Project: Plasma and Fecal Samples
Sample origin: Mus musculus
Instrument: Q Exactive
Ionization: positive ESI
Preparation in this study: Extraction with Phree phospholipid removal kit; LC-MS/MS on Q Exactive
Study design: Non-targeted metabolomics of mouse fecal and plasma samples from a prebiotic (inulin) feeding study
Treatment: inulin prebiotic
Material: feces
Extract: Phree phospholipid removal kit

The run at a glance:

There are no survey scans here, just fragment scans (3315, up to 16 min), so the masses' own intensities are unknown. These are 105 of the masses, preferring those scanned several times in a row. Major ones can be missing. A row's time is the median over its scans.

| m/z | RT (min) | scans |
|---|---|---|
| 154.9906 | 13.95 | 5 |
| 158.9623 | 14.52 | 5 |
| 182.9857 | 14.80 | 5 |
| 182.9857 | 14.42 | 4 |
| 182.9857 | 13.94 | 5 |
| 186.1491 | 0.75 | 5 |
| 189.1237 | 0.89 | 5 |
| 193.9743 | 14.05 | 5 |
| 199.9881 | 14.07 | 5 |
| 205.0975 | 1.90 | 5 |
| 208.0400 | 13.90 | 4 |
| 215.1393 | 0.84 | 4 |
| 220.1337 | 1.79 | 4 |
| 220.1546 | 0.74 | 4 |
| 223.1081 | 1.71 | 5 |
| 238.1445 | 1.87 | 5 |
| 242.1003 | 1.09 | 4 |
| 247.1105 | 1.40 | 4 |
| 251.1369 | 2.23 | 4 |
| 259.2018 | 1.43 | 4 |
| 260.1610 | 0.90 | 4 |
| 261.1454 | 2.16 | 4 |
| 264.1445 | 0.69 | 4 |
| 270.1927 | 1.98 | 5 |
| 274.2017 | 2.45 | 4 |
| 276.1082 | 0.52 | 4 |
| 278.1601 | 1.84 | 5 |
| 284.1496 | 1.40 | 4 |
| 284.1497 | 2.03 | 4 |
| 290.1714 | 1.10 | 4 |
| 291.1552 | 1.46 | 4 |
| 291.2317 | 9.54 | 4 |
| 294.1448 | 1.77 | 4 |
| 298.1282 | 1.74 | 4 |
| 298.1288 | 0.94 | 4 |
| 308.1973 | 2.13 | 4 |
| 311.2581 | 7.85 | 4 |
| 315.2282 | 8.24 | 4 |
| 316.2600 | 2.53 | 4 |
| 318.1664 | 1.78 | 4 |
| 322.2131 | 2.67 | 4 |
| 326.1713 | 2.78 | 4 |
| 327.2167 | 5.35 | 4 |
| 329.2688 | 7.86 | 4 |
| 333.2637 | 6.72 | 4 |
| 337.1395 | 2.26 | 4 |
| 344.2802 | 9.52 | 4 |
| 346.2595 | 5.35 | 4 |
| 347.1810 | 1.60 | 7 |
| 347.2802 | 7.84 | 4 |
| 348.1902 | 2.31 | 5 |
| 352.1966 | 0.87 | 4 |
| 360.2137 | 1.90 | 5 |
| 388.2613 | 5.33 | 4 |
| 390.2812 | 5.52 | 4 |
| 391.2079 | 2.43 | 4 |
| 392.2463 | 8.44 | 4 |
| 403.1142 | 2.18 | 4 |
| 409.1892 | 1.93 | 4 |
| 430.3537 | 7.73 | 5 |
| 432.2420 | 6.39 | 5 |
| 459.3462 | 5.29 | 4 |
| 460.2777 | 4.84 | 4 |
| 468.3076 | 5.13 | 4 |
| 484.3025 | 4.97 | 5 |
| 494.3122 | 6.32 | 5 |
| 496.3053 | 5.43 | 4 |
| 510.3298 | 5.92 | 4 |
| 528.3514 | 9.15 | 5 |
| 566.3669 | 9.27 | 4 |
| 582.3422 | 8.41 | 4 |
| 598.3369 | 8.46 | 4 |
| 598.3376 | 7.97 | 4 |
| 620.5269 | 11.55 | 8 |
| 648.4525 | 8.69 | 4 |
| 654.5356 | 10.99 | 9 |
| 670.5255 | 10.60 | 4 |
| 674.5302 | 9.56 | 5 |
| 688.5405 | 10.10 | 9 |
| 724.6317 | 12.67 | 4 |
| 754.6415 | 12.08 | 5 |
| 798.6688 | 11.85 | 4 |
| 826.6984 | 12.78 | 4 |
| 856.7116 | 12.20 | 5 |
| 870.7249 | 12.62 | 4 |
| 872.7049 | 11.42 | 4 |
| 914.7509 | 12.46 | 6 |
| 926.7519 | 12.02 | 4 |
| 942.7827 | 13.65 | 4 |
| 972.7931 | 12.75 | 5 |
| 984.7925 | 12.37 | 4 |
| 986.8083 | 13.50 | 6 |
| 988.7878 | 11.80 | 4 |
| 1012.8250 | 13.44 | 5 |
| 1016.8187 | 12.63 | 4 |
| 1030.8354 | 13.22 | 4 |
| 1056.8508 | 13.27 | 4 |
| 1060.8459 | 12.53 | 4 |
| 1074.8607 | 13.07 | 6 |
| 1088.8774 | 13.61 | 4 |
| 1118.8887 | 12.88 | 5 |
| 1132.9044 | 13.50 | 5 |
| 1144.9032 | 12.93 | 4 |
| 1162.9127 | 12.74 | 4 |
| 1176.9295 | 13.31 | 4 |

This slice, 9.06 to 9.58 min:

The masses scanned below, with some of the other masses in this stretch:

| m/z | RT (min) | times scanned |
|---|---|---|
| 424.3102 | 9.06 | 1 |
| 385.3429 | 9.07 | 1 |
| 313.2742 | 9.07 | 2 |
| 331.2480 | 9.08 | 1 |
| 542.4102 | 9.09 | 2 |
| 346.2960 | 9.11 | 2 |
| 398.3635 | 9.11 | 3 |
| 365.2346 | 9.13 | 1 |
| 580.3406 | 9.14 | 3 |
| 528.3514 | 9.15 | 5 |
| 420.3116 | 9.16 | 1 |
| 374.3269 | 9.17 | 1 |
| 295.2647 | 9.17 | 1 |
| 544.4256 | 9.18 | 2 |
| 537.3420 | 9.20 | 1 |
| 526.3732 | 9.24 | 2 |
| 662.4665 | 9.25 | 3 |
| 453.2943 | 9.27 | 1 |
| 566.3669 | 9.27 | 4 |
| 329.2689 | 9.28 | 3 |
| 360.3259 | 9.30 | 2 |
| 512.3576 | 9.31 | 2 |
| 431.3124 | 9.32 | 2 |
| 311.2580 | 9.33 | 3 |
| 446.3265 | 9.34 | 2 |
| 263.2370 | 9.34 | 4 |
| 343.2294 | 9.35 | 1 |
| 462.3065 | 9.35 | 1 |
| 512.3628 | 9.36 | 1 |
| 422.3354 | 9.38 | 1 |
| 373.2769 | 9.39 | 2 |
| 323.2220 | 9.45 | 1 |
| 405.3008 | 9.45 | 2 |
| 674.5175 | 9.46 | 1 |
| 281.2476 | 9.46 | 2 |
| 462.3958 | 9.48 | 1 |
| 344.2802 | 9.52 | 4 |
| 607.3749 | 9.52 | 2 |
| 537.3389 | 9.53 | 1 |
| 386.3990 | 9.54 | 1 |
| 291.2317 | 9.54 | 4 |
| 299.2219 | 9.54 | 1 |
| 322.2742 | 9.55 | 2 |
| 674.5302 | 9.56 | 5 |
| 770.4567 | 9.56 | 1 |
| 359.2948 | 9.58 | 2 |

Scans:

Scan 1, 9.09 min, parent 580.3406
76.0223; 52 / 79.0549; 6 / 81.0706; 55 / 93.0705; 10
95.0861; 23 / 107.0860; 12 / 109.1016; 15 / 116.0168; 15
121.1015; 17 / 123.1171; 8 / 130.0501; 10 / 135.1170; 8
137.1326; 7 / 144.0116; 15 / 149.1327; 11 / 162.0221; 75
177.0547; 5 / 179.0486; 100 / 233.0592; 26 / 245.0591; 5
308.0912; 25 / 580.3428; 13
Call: Likely formula C30H49N3O6S ([M+H]+, ion C30H50N3O6S+). Confidence 0.89.
Candidates for C30H49N3O6S [M+H]+, with the chance of each: 0.47 CC(C)=CCCC(C)=CCCC(C)=CCCC(C)=CCSCC(NC(=O)CCC(N)C(=O)O)C(=O)NCC(=O)O; 0.14 CC(C)=CCCC(C)=CCCC(C)=CCCC(C)=CCNC(CCC(=O)NC(CS)C(=O)NCC(=O)O)C(=O)O; 0.39 something else
Peaks: 76.0223 C2H6NS+; 79.0549 C6H7+; 81.0706 C6H9+; 93.0705 C7H9+; 95.0861 C7H11+; 107.0860 C8H11+; 109.1016 C8H13+; 116.0168 C4H6NOS+; 121.1015 C9H13+; 123.1171 C9H15+; 130.0501 C5H8NO3+; 135.1170 C10H15+; 137.1326 C10H17+; 144.0116 C5H6NO2S+; 149.1327 C11H17+; 162.0221 C5H8NO3S+; 177.0547 C10H9O3+; 233.0592 C8H13N2O4S+; 245.0591 C9H13N2O4S+; 580.3428 precursor

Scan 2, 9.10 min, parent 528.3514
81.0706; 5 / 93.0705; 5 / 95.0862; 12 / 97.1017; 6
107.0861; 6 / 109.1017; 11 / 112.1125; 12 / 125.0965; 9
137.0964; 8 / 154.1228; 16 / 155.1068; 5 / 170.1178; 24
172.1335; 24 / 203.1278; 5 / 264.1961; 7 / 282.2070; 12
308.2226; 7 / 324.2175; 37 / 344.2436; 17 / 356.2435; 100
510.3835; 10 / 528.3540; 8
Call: By mass alone: 172.1335 C9H18NO2+, 170.1178 C9H16NO2+, 154.1228 C9H16NO+, 137.0964 C9H13O+, 125.0965 C8H13O+, 112.1125 C7H14N+, 109.1017 C8H13+, 107.0861 C8H11+, 97.1017 C7H13+, 95.0862 C7H11+, 93.0705 C7H9+. Candidate ion formulas, none certain: C28H50NO8+, score 0.19. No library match.

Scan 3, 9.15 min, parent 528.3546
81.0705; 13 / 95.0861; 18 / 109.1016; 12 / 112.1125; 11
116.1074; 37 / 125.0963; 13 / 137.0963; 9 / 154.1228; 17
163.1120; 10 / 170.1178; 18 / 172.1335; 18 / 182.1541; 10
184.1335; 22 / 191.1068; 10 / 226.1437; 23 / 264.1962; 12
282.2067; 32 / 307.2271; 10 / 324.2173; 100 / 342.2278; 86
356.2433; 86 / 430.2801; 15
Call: Candidate ion formulas, none certain: C28H50NO8+, score 0.53. Under C28H50NO8+: fragments: 430.2801 C22H40NO7+, 356.2433 C19H34NO5+, 342.2278 C18H32NO5+, 324.2173 C18H30NO4+, 307.2271 C19H31O3+, 282.2067 C16H28NO3+, 264.1962 C16H26NO2+, 226.1437 C12H20NO3+, 191.1068 C12H15O2+, 184.1335 C10H18NO2+, 182.1541 C11H20NO+, 172.1335 C9H18NO2+, 170.1178 C9H16NO2+, 163.1120 C11H15O+, 154.1228 C9H16NO+, 137.0963 C9H13O+, 125.0963 C8H13O+, 116.1074 C6H14NO+, 112.1125 C7H14N+, 109.1016 C8H13+, 95.0861 C7H11+, 81.0705 C6H9+. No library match.

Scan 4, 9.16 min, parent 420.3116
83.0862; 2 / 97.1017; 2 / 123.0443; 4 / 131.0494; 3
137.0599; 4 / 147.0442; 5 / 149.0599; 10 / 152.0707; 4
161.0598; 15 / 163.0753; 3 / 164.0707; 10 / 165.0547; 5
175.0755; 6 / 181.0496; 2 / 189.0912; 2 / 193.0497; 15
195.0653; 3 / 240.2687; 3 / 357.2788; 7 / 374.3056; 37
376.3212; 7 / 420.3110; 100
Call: Composition C25H42NO4+; not identified further. Confidence 0.99.
Peaks: 83.0862 C6H11+; 97.1017 C7H13+; 123.0443 C7H7O2+; 131.0494 C9H7O+; 137.0599 C8H9O2+; 147.0442 C9H7O2+; 149.0599 C9H9O2+; 152.0707 C8H10NO2+; 161.0598 C10H9O2+; 163.0753 C10H11O2+; 164.0707 C9H10NO2+; 165.0547 C9H9O3+; 175.0755 C11H11O2+; 181.0496 C9H9O4+; 189.0912 C12H13O2+; 193.0497 C10H9O4+; 195.0653 C10H11O4+; 240.2687 C16H34N+; 357.2788 C24H37O2+ (loss of CH5NO2); 374.3056 C24H40NO2+ (loss of CH2O2); 376.3212 C24H42NO2+ (loss of CO2); 420.3110 precursor

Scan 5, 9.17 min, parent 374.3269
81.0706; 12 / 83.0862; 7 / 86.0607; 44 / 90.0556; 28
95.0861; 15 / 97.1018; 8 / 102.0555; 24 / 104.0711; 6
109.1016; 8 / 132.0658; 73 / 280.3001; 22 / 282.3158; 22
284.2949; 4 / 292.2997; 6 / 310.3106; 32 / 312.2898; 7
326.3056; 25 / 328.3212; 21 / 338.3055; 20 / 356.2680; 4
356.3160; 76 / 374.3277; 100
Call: Likely formula C21H43NO4 ([M+H]+, ion C21H44NO4+). Confidence 0.99.
Candidates for C21H43NO4 [M+H]+, with the chance of each: 0.20 CCCCCCCCCCCCCCCC(O)C(CO)NC(C)C(=O)O (in silico); 0.80 something else
Peaks: 81.0706 C6H9+; 83.0862 C6H11+; 86.0607 C4H8NO+; 90.0556 C3H8NO2+; 95.0861 C7H11+; 97.1018 C7H13+; 102.0555 C4H8NO2+; 104.0711 C4H10NO2+; 109.1016 C8H13+; 132.0658 C5H10NO3+; 280.3001 C19H38N+ (loss of C2H6O4); 282.3158 C19H40N+ (loss of C2H4O4); 284.2949 C18H38NO+ (loss of C3H6O3); 292.2997 C20H38N+; 310.3106 C20H40NO+ (loss of CH2O2 + H2O); 312.2898 C19H38NO2+ (loss of C2H6O2); 326.3056 C20H40NO2+ (loss of CH4O2); 328.3212 C20H42NO2+ (loss of CH2O2); 338.3055 C21H40NO2+ (loss of 2 H2O); 356.3160 C21H42NO3+ (loss of H2O); 374.3277 precursor

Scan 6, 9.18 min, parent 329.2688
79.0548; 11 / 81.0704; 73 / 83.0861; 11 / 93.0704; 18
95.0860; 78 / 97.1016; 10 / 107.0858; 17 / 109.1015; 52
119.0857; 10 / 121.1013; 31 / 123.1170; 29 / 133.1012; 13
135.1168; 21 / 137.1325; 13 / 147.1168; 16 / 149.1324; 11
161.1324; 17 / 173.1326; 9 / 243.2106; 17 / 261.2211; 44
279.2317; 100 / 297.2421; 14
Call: Likely formula C19H36O4 ([M+H]+, ion C19H37O4+). Confidence 0.85.
Peaks: 79.0548 C6H7+; 81.0704 C6H9+; 83.0861 C6H11+; 93.0704 C7H9+; 95.0860 C7H11+; 97.1016 C7H13+; 107.0858 C8H11+; 109.1015 C8H13+; 119.0857 C9H11+; 121.1013 C9H13+; 123.1170 C9H15+; 133.1012 C10H13+; 135.1168 C10H15+; 137.1325 C10H17+; 147.1168 C11H15+; 149.1324 C11H17+; 161.1324 C12H17+; 173.1326 C13H17+; 243.2106 C18H27+; 261.2211 C18H29O+; 279.2317 C18H31O2+; 297.2421 C18H33O3+ (loss of CH4O)

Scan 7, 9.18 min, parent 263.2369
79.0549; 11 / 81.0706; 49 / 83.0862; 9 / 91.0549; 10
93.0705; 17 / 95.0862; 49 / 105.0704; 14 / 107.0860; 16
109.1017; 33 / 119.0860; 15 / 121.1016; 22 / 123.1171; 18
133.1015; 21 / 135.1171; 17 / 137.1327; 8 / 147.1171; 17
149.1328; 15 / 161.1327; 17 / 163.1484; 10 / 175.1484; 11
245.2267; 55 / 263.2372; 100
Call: Composition C18H31O+; not identified further. Confidence 1.00.
Peaks: 79.0549 C6H7+; 81.0706 C6H9+; 83.0862 C6H11+; 91.0549 C7H7+; 93.0705 C7H9+; 95.0862 C7H11+; 105.0704 C8H9+; 107.0860 C8H11+; 109.1017 C8H13+; 119.0860 C9H11+; 121.1016 C9H13+; 123.1171 C9H15+; 133.1015 C10H13+; 135.1171 C10H15+; 137.1327 C10H17+; 147.1171 C11H15+; 149.1328 C11H17+; 161.1327 C12H17+; 163.1484 C12H19+; 175.1484 C13H19+ (loss of C5H12O); 245.2267 C18H29+ (loss of H2O); 263.2372 precursor

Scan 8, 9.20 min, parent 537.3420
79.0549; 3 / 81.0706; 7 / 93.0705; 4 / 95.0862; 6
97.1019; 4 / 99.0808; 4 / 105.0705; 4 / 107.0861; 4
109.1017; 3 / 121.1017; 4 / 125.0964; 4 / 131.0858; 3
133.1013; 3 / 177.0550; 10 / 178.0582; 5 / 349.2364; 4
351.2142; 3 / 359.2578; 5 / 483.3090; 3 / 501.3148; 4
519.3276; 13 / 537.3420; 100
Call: By mass alone: 133.1013 C10H13+, 131.0858 C10H11+, 125.0964 C8H13O+, 121.1017 C9H13+, 109.1017 C8H13+, 107.0861 C8H11+, 105.0705 C8H9+, 99.0808 C6H11O+, 97.1019 C7H13+, 95.0862 C7H11+, 93.0705 C7H9+, 81.0706 C6H9+, 79.0549 C6H7+. No formula scored well. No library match.

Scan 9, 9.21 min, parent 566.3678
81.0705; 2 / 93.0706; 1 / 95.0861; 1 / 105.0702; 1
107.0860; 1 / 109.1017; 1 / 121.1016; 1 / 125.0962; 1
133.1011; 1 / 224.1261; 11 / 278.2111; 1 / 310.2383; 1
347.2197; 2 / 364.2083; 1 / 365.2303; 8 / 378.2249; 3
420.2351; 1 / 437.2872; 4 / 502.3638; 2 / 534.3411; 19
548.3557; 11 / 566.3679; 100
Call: Mass differences fit CH4O to 534.3411. By mass alone: 125.0962 C8H13O+, 109.1017 C8H13+, 107.0860 C8H11+, 95.0861 C7H11+, 81.0705 C6H9+. Candidate ion formulas, none certain: C29H53NNaO8+, score 0.28. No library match.

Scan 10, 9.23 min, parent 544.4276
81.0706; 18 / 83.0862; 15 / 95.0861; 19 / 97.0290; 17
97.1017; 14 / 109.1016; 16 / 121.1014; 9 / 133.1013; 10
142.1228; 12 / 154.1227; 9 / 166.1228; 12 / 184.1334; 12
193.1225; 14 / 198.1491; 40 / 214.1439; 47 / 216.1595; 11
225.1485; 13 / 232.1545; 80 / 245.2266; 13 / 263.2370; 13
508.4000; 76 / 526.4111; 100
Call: By mass alone: 142.1228 C8H16NO+, 133.1013 C10H13+, 121.1014 C9H13+, 109.1016 C8H13+, 97.1017 C7H13+, 97.0290 C5H5O2+, 95.0861 C7H11+, 83.0862 C6H11+, 81.0706 C6H9+. No formula scored well. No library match.

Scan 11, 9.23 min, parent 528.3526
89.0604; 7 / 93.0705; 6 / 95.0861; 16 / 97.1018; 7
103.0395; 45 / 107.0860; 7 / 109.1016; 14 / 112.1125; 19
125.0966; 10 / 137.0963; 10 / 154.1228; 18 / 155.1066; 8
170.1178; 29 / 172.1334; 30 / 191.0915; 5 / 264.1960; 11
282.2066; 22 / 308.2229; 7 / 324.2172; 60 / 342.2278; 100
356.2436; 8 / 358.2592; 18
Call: Candidate ion formulas, none certain: C28H50NO8+, score 0.69. Under C28H50NO8+: peaks explained: 358.2592 C19H36NO5+, 356.2436 C19H34NO5+, 342.2278 C18H32NO5+, 324.2172 C18H30NO4+, 308.2229 C18H30NO3+, 282.2066 C16H28NO3+, 264.1960 C16H26NO2+, 191.0915 C8H15O5+, 172.1334 C9H18NO2+, 170.1178 C9H16NO2+, 155.1066 C9H15O2+, 154.1228 C9H16NO+, 137.0963 C9H13O+, 125.0966 C8H13O+, 112.1125 C7H14N+, 109.1016 C8H13+, 107.0860 C8H11+, 103.0395 C4H7O3+, 97.1018 C7H13+, 95.0861 C7H11+, 93.0705 C7H9+. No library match.

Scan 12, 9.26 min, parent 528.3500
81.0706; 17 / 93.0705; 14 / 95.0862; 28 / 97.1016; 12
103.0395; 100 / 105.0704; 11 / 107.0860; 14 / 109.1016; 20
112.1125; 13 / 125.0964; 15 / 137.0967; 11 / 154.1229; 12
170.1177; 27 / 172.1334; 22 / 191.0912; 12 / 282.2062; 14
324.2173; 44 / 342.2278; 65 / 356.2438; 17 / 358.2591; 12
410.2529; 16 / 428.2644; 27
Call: By mass alone: 154.1229 C9H16NO+, 137.0967 C9H13O+, 125.0964 C8H13O+, 112.1125 C7H14N+, 109.1016 C8H13+, 107.0860 C8H11+, 105.0704 C8H9+, 103.0395 C4H7O3+, 97.1016 C7H13+, 95.0862 C7H11+, 93.0705 C7H9+, 81.0706 C6H9+. No formula scored well. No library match.

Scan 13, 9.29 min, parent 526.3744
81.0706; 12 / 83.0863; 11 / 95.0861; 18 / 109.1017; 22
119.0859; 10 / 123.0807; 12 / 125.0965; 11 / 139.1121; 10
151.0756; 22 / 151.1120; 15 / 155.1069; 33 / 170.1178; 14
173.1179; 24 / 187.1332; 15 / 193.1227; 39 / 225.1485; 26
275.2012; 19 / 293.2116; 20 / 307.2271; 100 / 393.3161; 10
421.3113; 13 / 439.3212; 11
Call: Candidate ion formulas, none certain: C29H52NO7+, score 0.85. Under C29H52NO7+: fragments: 393.3161 C28H41O+, 307.2271 C19H31O3+, 293.2116 C18H29O3+, 275.2012 C18H27O2+, 225.1485 C13H21O3+, 193.1227 C12H17O2+, 187.1332 C10H19O3+, 173.1179 C9H17O3+, 170.1178 C9H16NO2+, 155.1069 C9H15O2+, 151.1120 C10H15O+, 151.0756 C9H11O2+, 139.1121 C9H15O+, 125.0965 C8H13O+, 123.0807 C8H11O+, 119.0859 C9H11+, 109.1017 C8H13+, 95.0861 C7H11+, 83.0863 C6H11+, 81.0706 C6H9+. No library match.

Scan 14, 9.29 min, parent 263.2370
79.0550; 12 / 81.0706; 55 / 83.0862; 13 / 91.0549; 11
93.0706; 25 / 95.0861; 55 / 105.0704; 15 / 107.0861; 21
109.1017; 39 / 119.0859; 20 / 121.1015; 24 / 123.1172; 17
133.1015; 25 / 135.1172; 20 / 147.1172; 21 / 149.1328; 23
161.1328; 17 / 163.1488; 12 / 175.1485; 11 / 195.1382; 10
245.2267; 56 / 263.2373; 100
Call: A weak lead: FA 18:2, C18H32O2, [M+H-H2O]+. Confidence 0.67.
Peaks: 79.0550 C6H7+; 81.0706 C6H9+; 83.0862 C6H11+; 91.0549 C7H7+; 93.0706 C7H9+; 95.0861 C7H11+; 105.0704 C8H9+; 107.0861 C8H11+; 109.1017 C8H13+; 119.0859 C9H11+; 121.1015 C9H13+; 123.1172 C9H15+; 133.1015 C10H13+; 135.1172 C10H15+; 147.1172 C11H15+; 149.1328 C11H17+; 161.1328 C12H17+; 163.1488 C12H19+; 175.1485 C13H19+ (loss of C5H12O); 245.2267 C18H29+ (loss of H2O); 263.2373 precursor

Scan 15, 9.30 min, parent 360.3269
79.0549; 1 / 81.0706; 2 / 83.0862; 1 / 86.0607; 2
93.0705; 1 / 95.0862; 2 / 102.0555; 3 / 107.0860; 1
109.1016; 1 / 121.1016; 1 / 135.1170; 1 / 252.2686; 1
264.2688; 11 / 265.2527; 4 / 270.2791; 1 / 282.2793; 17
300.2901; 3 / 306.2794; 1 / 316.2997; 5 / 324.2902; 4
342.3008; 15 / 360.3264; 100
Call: Ion formula probably C24H42NO+. This spectrum alone may not be enough to confirm it. Confidence 0.52.
Peaks: 79.0549 C6H7+; 81.0706 C6H9+; 83.0862 C6H11+; 86.0607 C4H8NO+; 93.0705 C7H9+; 95.0862 C7H11+; 107.0860 C8H11+; 109.1016 C8H13+; 121.1016 C9H13+; 135.1170 C10H15+; 252.2686 C17H34N+; 264.2688 C18H34N+ (loss of C6H8O); 265.2527 C18H33O+ (loss of C6H9N); 270.2791 C17H36NO+ (loss of C7H6); 282.2793 C18H36NO+ (loss of C6H6); 306.2794 C20H36NO+ (loss of C4H6); 316.2997 C22H38N+ (loss of C2H4O); 360.3264 precursor

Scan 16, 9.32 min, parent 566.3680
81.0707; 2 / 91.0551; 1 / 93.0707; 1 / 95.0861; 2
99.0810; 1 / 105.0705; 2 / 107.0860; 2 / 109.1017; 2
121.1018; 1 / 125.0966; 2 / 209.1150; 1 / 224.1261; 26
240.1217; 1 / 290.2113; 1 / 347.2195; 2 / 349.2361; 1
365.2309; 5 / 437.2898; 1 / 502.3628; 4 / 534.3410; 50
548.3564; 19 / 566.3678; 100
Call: Mass differences fit CH4O to 534.3410. Candidate ion formulas, none certain: C29H53NNaO8+, score 0.51. Top candidate: [M+Na]+ of C29H53NO8. Under C29H53NNaO8+: fragments: 548.3564 C29H51NNaO7+, 534.3410 C28H49NNaO7+, 365.2309 C19H34NaO5+, 347.2195 C19H32NaO4+, 224.1261 C10H19NNaO3+, 95.0861 C7H11+, 81.0707 C6H9+. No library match.

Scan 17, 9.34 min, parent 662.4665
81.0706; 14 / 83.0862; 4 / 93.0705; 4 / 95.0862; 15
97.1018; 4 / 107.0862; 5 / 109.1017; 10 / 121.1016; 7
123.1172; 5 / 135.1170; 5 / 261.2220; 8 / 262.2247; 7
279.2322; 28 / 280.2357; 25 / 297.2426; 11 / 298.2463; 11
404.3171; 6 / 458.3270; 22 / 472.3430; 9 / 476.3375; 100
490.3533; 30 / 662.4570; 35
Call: By mass alone: 135.1170 C10H15+, 121.1016 C9H13+, 109.1017 C8H13+, 95.0862 C7H11+, 81.0706 C6H9+. No formula scored well. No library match.

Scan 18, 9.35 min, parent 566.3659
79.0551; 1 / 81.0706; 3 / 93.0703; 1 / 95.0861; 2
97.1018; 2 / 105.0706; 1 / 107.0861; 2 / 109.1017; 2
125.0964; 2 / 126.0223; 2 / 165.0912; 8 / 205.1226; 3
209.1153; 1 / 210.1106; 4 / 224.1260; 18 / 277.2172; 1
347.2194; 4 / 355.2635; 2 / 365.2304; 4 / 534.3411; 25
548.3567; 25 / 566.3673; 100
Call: Mass differences fit H2O to 548.3567, CH4O to 534.3411. Candidate ion formulas, none certain: C29H53NNaO8+, score 0.83; C26H52N3O10+, score 0.13. Top candidate: [M+Na]+ of C29H53NO8. Under C29H53NNaO8+: assigned ions: 548.3567 C29H51NNaO7+, 534.3411 C28H49NNaO7+, 365.2304 C19H34NaO5+, 347.2194 C19H32NaO4+, 277.2172 C18H29O2+, 224.1260 C10H19NNaO3+, 210.1106 C9H17NNaO3+, 209.1153 C10H18NaO3+, 205.1226 C13H17O2+, 165.0912 C10H13O2+, 125.0964 C8H13O+, 109.1017 C8H13+, 107.0861 C8H11+, 105.0706 C8H9+, 97.1018 C7H13+, 95.0861 C7H11+, 93.0703 C7H9+, 81.0706 C6H9+, 79.0551 C6H7+. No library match.

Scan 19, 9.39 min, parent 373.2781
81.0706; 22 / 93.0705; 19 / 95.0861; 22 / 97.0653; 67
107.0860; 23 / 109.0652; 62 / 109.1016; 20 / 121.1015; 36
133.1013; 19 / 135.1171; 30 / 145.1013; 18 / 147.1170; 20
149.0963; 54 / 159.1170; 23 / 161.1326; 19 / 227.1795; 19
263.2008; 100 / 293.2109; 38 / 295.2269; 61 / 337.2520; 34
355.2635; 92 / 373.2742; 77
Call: By mass alone: 161.1326 C12H17+, 159.1170 C12H15+, 149.0963 C10H13O+, 147.1170 C11H15+, 145.1013 C11H13+, 135.1171 C10H15+, 133.1013 C10H13+, 121.1015 C9H13+, 109.1016 C8H13+, 109.0652 C7H9O+, 107.0860 C8H11+, 97.0653 C6H9O+, 95.0861 C7H11+, 93.0705 C7H9+, 81.0706 C6H9+. No formula scored well. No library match.

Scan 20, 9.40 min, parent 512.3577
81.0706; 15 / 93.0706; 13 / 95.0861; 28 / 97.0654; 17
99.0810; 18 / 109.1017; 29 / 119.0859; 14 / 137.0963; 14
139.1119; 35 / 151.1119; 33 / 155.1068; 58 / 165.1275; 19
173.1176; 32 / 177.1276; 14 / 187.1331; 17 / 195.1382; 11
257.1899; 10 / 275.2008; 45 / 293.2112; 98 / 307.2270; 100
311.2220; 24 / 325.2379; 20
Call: Candidate ion formulas, none certain: C28H50NO7+, score 0.77. Under C28H50NO7+: assigned product ions: 325.2379 C19H33O4+, 311.2220 C18H31O4+, 307.2270 C19H31O3+, 293.2112 C18H29O3+, 275.2008 C18H27O2+, 257.1899 C18H25O+, 195.1382 C12H19O2+, 187.1331 C10H19O3+, 177.1276 C12H17O+, 173.1176 C9H17O3+, 165.1275 C11H17O+, 155.1068 C9H15O2+, 151.1119 C10H15O+, 139.1119 C9H15O+, 137.0963 C9H13O+, 119.0859 C9H11+, 109.1017 C8H13+, 99.0810 C6H11O+, 97.0654 C6H9O+, 95.0861 C7H11+, 93.0706 C7H9+, 81.0706 C6H9+. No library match.

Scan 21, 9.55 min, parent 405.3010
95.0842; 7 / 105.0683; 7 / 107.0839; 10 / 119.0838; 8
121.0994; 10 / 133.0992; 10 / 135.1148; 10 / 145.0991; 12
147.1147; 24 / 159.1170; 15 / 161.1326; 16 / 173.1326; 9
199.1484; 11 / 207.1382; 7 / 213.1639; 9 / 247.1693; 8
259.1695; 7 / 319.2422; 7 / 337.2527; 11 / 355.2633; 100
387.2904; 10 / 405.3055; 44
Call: [M+H]+ of C25H40O4; probably methyl (3alpha)-3-hydroxy-12-oxocholan-24-oate, COC(=O)CCC(C)C1CCC2C3CCC4CC(O)CCC4(C)C3CC(=O)C12C or a near isomer. Confidence 0.89. Likely class: Steroids and steroid derivatives. A better scan would help confirm this.
Candidates for C25H40O4 [M+H]+, with the chance of each: 0.48 methyl (3alpha)-3-hydroxy-12-oxocholan-24-oate, COC(=O)CCC(C)C1CCC2C3CCC4CC(O)CCC4(C)C3CC(=O)C12C; 0.08 COC1CCC2(C)C(CCC3C2CC(=O)C2(C)C(C(C)CCC(=O)O)CCC32)C1; 0.07 COC(=O)CCC(C)C1CCC2C3CCC4CCCCC4(C)C3C(O)C(=O)C12C; 0.04 COC(=O)CCC(C)C1CCC2C3C(=O)CC4CC(O)CCC4(C)C3CCC12C; 0.33 something else
Peaks: 159.1170 C12H15+; 161.1326 C12H17+; 173.1326 C13H17+; 199.1484 C15H19+; 207.1382 C13H19O2+; 213.1639 C16H21+; 247.1693 C16H23O2+; 259.1695 C17H23O2+; 319.2422 C24H31+; 337.2527 C24H33O+; 355.2633 C24H35O2+; 387.2904 C25H39O3+ (loss of H2O); 405.3055 precursor

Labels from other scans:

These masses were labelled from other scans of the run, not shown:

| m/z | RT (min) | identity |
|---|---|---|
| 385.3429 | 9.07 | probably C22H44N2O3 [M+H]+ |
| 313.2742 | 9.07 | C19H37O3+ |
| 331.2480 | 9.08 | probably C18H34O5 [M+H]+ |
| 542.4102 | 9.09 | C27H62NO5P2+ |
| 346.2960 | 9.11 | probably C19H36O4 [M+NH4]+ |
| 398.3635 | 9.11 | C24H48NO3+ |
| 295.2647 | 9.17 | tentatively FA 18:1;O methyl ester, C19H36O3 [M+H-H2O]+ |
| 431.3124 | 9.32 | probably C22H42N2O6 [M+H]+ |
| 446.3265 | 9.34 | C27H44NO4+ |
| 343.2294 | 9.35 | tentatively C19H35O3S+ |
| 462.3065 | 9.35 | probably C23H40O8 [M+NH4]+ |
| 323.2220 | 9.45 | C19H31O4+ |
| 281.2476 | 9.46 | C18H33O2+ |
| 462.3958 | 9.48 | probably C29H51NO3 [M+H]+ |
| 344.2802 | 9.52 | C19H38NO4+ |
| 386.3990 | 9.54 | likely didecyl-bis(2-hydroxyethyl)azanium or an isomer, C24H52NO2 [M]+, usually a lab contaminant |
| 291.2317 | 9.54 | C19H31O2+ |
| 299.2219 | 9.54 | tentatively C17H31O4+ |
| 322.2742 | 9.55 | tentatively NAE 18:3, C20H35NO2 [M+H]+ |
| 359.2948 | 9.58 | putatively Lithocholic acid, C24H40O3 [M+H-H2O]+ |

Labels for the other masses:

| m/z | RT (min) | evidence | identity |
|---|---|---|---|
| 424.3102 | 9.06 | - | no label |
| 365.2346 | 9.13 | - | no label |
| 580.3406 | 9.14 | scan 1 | probably C30H49N3O6S [M+H]+ |
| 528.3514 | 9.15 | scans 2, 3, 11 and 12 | no label |
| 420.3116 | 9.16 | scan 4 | C25H42NO4+ |
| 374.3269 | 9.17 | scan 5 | probably C21H43NO4 [M+H]+ |
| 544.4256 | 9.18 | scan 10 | no label |
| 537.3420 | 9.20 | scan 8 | no label |
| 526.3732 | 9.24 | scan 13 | no label |
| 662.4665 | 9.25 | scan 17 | no label |
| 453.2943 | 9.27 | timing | probably [M+Na]+ of the molecule that gives 431.3124 (C22H42N2O6) |
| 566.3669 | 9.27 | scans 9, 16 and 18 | no label |
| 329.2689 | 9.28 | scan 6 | probably C19H36O4 [M+H]+ |
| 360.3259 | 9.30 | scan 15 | tentatively C24H42NO+ |
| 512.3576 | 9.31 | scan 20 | no label |
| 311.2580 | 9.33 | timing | probably [M+H-H2O]+ of the molecule that gives 329.2689 (C19H36O4) |
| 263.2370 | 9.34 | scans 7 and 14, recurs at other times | tentatively FA 18:2, C18H32O2 [M+H-H2O]+ (perhaps background, or a peak's tail) |
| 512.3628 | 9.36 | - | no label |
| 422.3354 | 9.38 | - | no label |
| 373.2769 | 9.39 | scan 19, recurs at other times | no label (perhaps background, or a peak's tail) |
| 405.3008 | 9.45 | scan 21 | likely methyl (3alpha)-3-hydroxy-12-oxocholan-24-oate or an isomer, C25H40O4 [M+H]+ |
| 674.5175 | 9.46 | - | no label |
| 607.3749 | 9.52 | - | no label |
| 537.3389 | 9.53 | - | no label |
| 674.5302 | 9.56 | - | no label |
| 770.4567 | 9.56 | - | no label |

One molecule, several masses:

- At 9.28 min, 2 masses probably come from one molecule, C19H36O4: 329.2689 [M+H]+ and 311.2580 [M+H-H2O]+.
- At 9.32 min, 2 masses probably come from one molecule, C22H42N2O6: 431.3124 [M+H]+ and 453.2943 [M+Na]+.